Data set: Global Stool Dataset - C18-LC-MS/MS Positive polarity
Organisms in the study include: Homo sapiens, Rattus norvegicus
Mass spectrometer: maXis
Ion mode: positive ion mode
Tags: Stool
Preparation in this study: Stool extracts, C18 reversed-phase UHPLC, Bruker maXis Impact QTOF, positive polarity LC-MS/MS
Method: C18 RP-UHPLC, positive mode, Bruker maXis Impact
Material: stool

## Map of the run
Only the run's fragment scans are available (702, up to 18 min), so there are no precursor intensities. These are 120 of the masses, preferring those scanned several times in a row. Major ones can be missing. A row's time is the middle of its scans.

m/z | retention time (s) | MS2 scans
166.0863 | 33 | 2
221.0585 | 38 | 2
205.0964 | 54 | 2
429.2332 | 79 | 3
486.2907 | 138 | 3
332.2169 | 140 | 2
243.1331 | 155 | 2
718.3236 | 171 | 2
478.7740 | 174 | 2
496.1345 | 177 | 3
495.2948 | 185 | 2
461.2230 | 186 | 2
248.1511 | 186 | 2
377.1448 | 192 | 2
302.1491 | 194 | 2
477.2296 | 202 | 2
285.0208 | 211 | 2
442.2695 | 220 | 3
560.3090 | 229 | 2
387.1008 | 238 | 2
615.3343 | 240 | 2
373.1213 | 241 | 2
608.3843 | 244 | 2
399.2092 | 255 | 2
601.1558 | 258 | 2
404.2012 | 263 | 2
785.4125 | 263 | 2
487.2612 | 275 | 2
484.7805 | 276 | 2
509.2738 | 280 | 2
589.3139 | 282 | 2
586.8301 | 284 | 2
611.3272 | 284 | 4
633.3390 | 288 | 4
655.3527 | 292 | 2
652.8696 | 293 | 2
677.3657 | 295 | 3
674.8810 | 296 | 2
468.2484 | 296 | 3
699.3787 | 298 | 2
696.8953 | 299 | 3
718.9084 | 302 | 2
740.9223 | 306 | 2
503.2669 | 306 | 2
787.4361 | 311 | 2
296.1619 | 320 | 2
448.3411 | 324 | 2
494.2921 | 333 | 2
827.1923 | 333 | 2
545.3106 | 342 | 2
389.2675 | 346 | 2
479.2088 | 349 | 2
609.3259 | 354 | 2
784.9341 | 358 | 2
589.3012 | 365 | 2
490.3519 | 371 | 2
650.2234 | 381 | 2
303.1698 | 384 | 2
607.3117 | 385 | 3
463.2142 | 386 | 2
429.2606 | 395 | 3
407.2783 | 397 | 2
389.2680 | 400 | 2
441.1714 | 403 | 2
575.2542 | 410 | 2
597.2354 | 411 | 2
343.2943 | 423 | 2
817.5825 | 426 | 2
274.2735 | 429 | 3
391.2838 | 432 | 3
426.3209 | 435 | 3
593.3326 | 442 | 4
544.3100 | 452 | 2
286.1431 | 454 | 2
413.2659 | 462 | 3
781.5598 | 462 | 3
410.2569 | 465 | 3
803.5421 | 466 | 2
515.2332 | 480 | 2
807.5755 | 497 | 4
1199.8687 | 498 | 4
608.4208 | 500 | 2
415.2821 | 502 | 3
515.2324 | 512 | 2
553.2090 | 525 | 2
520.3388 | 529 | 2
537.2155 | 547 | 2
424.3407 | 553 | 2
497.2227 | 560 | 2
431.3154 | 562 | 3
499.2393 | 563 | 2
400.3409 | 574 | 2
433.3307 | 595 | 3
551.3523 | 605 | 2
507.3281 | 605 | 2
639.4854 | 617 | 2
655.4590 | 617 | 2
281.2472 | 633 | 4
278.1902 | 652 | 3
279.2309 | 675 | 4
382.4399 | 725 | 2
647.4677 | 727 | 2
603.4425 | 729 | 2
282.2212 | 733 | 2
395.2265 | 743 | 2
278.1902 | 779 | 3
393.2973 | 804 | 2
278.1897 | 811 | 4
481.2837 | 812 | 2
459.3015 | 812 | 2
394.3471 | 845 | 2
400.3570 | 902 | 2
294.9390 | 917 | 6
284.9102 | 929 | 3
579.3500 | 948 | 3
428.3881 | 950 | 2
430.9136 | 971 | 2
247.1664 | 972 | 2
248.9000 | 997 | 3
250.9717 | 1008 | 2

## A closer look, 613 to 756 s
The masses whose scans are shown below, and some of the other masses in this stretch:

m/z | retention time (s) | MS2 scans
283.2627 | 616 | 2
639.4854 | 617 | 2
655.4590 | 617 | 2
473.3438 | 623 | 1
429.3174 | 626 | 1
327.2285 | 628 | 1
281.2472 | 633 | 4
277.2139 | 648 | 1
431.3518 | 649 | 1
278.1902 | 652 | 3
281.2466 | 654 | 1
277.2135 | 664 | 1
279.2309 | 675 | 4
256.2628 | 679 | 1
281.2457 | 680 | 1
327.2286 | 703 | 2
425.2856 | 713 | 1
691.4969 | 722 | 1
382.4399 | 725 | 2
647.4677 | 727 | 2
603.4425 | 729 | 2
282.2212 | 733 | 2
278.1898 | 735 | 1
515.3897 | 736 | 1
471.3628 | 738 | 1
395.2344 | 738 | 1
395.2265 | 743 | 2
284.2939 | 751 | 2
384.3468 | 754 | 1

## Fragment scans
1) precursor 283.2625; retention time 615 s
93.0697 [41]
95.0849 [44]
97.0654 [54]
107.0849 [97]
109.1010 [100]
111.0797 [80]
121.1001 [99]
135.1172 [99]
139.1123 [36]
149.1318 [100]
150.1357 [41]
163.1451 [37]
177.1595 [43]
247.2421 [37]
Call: Best ion formula, uncertain: C18H35O2+. (p = 0.77).
Annotated peaks: 247.2421 = C18H31+ (loss of 2 H2O); 149.1318 = C11H17+; 135.1172 = C10H15+; 121.1001 = C9H13+; 111.0797 = C7H11O+; 109.1010 = C8H13+; 107.0849 = C8H11+; 97.0654 = C6H9O+; 95.0849 = C7H11+; 93.0697 = C7H9+

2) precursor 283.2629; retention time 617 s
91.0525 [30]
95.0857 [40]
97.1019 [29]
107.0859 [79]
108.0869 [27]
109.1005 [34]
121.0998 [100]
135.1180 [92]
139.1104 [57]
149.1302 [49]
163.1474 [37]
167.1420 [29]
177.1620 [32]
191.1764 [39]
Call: Ion C18H35O2+, likely [M+H]+ of C18H34O2; structure open.

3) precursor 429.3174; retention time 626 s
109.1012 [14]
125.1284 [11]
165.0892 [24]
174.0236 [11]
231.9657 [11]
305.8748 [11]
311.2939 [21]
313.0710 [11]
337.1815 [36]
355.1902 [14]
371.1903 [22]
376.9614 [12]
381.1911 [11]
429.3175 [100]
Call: Best ion formula, uncertain: C24H45O6+. A better scan would help confirm this. Some main peaks are unassigned, so the spectrum may be mixed.

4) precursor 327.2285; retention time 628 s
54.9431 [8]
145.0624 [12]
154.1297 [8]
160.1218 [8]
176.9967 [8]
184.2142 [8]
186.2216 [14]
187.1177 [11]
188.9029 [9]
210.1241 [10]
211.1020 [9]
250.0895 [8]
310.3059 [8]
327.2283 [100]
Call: Best ion formula, uncertain: C20H32NaO2+. A better scan would help confirm this.

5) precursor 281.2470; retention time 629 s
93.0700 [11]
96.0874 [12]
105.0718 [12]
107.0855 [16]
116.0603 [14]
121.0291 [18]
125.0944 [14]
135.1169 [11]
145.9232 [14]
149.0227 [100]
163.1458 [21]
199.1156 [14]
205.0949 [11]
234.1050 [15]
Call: Best ion formula, uncertain: C18H33O2+. Some main peaks are unassigned, so the spectrum may be mixed.

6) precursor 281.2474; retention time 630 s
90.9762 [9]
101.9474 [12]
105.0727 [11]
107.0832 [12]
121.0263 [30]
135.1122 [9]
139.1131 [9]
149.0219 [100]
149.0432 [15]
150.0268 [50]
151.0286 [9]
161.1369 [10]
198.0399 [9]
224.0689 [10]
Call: Best ion formula, uncertain: C18H33O2+. Some main peaks are unassigned, so the spectrum may be mixed.

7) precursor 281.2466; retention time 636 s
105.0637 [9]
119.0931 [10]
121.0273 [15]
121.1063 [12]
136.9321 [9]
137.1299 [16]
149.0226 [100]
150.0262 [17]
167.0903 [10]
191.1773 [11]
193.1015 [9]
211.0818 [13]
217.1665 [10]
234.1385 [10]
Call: Composition C18H33O2+; not identified further. A better scan would help confirm this. Some main peaks are unassigned, so the spectrum may be mixed.

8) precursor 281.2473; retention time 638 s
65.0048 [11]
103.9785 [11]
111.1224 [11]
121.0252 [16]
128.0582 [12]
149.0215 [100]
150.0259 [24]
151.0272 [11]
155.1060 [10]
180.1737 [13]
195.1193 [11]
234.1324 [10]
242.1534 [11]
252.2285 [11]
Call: Best ion formula, uncertain: C18H33O2+. Some main peaks are unassigned, so the spectrum may be mixed.

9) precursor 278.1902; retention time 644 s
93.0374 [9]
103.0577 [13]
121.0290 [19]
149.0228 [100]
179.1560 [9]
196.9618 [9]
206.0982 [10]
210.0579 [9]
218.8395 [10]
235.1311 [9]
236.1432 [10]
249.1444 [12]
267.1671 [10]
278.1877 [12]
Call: Best ion formula, uncertain: C20H24N+. A better scan would help confirm this. Some main peaks are unassigned, so the spectrum may be mixed.

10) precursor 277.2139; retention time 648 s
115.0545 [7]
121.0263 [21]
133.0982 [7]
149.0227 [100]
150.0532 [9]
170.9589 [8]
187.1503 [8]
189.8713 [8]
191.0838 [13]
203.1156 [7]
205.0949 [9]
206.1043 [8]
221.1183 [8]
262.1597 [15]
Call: Not annotated.

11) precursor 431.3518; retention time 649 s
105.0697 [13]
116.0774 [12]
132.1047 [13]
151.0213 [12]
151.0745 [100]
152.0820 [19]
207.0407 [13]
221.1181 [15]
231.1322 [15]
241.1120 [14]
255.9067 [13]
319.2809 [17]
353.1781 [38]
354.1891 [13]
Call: Best ion formula, uncertain: C28H47O3+. Some main peaks are unassigned, so the spectrum may be mixed.

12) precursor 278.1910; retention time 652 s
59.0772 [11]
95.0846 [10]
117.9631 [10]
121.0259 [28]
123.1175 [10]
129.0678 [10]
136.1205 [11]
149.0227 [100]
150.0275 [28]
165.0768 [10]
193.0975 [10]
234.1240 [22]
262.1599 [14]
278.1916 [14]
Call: Best ion formula, uncertain: C20H24N+. A better scan would help confirm this. Some main peaks are unassigned, so the spectrum may be mixed.

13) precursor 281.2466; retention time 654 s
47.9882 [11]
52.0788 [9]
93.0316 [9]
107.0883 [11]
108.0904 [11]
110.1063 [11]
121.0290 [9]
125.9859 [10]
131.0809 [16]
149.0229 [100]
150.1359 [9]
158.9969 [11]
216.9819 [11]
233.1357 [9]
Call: Best ion formula, uncertain: C18H33O2+. A better scan would help confirm this. Some main peaks are unassigned, so the spectrum may be mixed.

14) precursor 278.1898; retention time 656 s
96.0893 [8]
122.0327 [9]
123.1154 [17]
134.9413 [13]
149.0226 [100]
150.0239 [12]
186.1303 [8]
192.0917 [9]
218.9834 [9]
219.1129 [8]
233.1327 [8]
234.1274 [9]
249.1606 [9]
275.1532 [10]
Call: Best ion formula, uncertain: C20H24N+. A better scan would help confirm this. Some main peaks are unassigned, so the spectrum may be mixed.

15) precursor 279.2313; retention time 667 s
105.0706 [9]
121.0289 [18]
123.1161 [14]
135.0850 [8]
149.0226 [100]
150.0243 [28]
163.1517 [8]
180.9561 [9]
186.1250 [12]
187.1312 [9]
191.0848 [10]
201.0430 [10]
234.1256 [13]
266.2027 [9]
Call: Best ion formula, uncertain: C18H31O2+. Some main peaks are unassigned, so the spectrum may be mixed.

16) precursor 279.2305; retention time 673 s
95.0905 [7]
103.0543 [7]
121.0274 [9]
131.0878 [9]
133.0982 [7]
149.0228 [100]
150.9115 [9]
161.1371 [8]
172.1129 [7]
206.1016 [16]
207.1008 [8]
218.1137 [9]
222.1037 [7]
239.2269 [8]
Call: Composition C18H31O2+; not identified further. A better scan would help confirm this. Some main peaks are unassigned, so the spectrum may be mixed.

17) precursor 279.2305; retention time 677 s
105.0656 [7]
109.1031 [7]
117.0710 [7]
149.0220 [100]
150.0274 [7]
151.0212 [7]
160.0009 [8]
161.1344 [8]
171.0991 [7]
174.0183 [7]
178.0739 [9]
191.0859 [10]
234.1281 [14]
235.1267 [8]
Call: Composition C18H31O2+; not identified further. A better scan would help confirm this. Some main peaks are unassigned, so the spectrum may be mixed.

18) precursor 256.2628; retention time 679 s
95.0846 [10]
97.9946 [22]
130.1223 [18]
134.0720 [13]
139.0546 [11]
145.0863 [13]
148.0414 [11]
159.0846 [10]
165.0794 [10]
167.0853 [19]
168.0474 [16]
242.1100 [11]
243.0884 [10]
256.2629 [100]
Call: Best ion formula, uncertain: C16H34NO+. A better scan would help confirm this.

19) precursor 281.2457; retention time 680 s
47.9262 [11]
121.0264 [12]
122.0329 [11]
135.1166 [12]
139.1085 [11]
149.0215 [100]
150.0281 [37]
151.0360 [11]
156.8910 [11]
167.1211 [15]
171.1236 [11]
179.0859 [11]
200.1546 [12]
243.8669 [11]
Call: Fragments with one fitting formula: 135.1166 C10H15+.

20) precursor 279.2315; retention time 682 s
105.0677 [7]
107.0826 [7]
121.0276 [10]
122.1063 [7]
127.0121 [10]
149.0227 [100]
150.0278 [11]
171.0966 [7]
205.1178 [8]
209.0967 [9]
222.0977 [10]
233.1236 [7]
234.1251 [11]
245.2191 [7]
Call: Best ion formula, uncertain: C18H31O2+. Some main peaks are unassigned, so the spectrum may be mixed.

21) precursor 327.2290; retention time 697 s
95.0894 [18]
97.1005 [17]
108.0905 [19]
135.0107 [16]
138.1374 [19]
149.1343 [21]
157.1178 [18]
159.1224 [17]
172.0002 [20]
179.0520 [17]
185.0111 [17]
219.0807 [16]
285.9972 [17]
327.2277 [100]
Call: Best ion formula, uncertain: C20H32NaO2+. A better scan would help confirm this. Some main peaks are unassigned, so the spectrum may be mixed.

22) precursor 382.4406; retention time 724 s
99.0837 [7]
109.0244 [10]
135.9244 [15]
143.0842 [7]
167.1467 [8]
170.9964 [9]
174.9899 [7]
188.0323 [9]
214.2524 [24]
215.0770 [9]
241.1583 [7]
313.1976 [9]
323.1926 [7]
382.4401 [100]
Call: Tentatively Didodecyl-dimethylammonium, CCCCCCCCCCCC[N+](C)(C)CCCCCCCCCCCC or a related isomer (C26H56N, [M]+).

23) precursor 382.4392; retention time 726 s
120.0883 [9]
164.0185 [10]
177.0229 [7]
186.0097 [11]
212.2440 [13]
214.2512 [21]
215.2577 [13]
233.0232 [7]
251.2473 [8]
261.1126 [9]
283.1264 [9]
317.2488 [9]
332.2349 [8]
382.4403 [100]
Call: Best ion formula, uncertain: C26H56N+. A better scan would help confirm this.

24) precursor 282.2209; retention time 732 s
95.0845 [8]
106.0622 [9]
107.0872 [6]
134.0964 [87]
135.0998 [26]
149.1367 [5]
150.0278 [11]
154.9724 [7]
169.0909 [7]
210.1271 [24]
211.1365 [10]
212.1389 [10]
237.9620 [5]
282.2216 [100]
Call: Ion C20H28N+, likely [M+H]+ of C20H27N; structure open. (p = 0.89).
Annotated peaks: 282.2216 = C20H28N+ precursor; 210.1271 = C15H16N+ (loss of C5H12); 134.0964 = C9H12N+; 95.0845 = C7H11+
Ranked candidates for C20H27N [M+H]+: DBDPA, CC(C)(C)c1ccc(Nc2ccc(C(C)(C)C)cc2)cc1, p=0.37; N-phenyl-4-(2,4,4-trimethylpentan-2-yl)aniline, CC(C)(C)CC(C)(C)c1ccc(Nc2ccccc2)cc1, p=0.33; something else, p=0.30

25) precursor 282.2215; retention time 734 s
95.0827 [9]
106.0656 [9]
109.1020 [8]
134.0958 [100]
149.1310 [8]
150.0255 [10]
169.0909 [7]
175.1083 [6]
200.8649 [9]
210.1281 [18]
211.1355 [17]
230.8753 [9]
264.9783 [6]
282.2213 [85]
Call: Tentatively DBDPA, CC(C)(C)c1ccc(Nc2ccc(C(C)(C)C)cc2)cc1 or a related isomer (C20H27N, [M+H]+). (p = 0.56).
Annotated peaks: 282.2213 = C20H28N+ precursor; 211.1355 = C15H17N+•; 210.1281 = C15H16N+ (loss of C5H12); 149.1310 = C11H17+; 134.0958 = C9H12N+; 106.0656 = C7H8N+
Ranked candidates for C20H27N [M+H]+: DBDPA, CC(C)(C)c1ccc(Nc2ccc(C(C)(C)C)cc2)cc1, p=0.47; N-phenyl-4-(2,4,4-trimethylpentan-2-yl)aniline, CC(C)(C)CC(C)(C)c1ccc(Nc2ccccc2)cc1, p=0.20; something else, p=0.33

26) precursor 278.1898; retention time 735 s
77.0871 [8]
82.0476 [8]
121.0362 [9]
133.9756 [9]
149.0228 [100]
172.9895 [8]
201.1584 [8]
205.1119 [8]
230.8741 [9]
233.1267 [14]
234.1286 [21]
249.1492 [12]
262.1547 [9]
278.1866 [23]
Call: Best ion formula, uncertain: C20H24N+. A better scan would help confirm this. Some main peaks are unassigned, so the spectrum may be mixed.

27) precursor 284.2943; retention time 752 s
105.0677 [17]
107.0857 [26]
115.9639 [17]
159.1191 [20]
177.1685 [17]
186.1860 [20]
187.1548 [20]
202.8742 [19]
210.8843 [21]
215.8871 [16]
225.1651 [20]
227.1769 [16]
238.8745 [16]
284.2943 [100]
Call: Best ion formula, uncertain: C18H38NO+. Some main peaks are unassigned, so the spectrum may be mixed.

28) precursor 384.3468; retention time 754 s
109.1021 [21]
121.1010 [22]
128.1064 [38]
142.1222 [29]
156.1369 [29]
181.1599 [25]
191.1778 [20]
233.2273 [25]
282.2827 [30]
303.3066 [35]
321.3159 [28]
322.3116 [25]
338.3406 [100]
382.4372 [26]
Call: Composition C23H46NO3+; not identified further.

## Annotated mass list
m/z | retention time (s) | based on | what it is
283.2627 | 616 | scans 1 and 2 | probably C18H34O2 [M+H]+
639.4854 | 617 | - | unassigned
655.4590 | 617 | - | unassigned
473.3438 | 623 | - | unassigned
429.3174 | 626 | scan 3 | tentatively C24H45O6+ (the spectrum may be mixed)
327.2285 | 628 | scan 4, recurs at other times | tentatively C20H32NaO2+ (perhaps background, or a peak's tail)
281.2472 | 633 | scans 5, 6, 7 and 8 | tentatively C18H33O2+ (the spectrum may be mixed)
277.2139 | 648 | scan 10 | unassigned
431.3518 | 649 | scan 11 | tentatively C28H47O3+ (the spectrum may be mixed)
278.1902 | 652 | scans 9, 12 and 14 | tentatively C20H24N+ (the spectrum may be mixed)
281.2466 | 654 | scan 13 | tentatively C18H33O2+ (the spectrum may be mixed)
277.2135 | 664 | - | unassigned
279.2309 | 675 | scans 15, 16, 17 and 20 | tentatively C18H31O2+ (the spectrum may be mixed)
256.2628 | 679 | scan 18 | tentatively C16H34NO+
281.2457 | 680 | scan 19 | unassigned
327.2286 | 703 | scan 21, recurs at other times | tentatively C20H32NaO2+ (the spectrum may be mixed) (perhaps background, or a peak's tail)
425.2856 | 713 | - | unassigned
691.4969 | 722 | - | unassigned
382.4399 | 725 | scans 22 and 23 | tentatively Didodecyl-dimethylammonium or an isomer, C26H56N [M]+, usually a lab contaminant
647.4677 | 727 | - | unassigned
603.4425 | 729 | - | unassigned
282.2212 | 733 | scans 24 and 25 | tentatively DBDPA or an isomer, C20H27N [M+H]+, usually a lab contaminant
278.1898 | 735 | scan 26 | tentatively C20H24N+ (the spectrum may be mixed)
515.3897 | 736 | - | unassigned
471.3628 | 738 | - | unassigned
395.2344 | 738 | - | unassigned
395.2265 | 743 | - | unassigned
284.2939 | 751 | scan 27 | tentatively C18H38NO+ (the spectrum may be mixed)
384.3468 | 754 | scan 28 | probably C23H46NO3+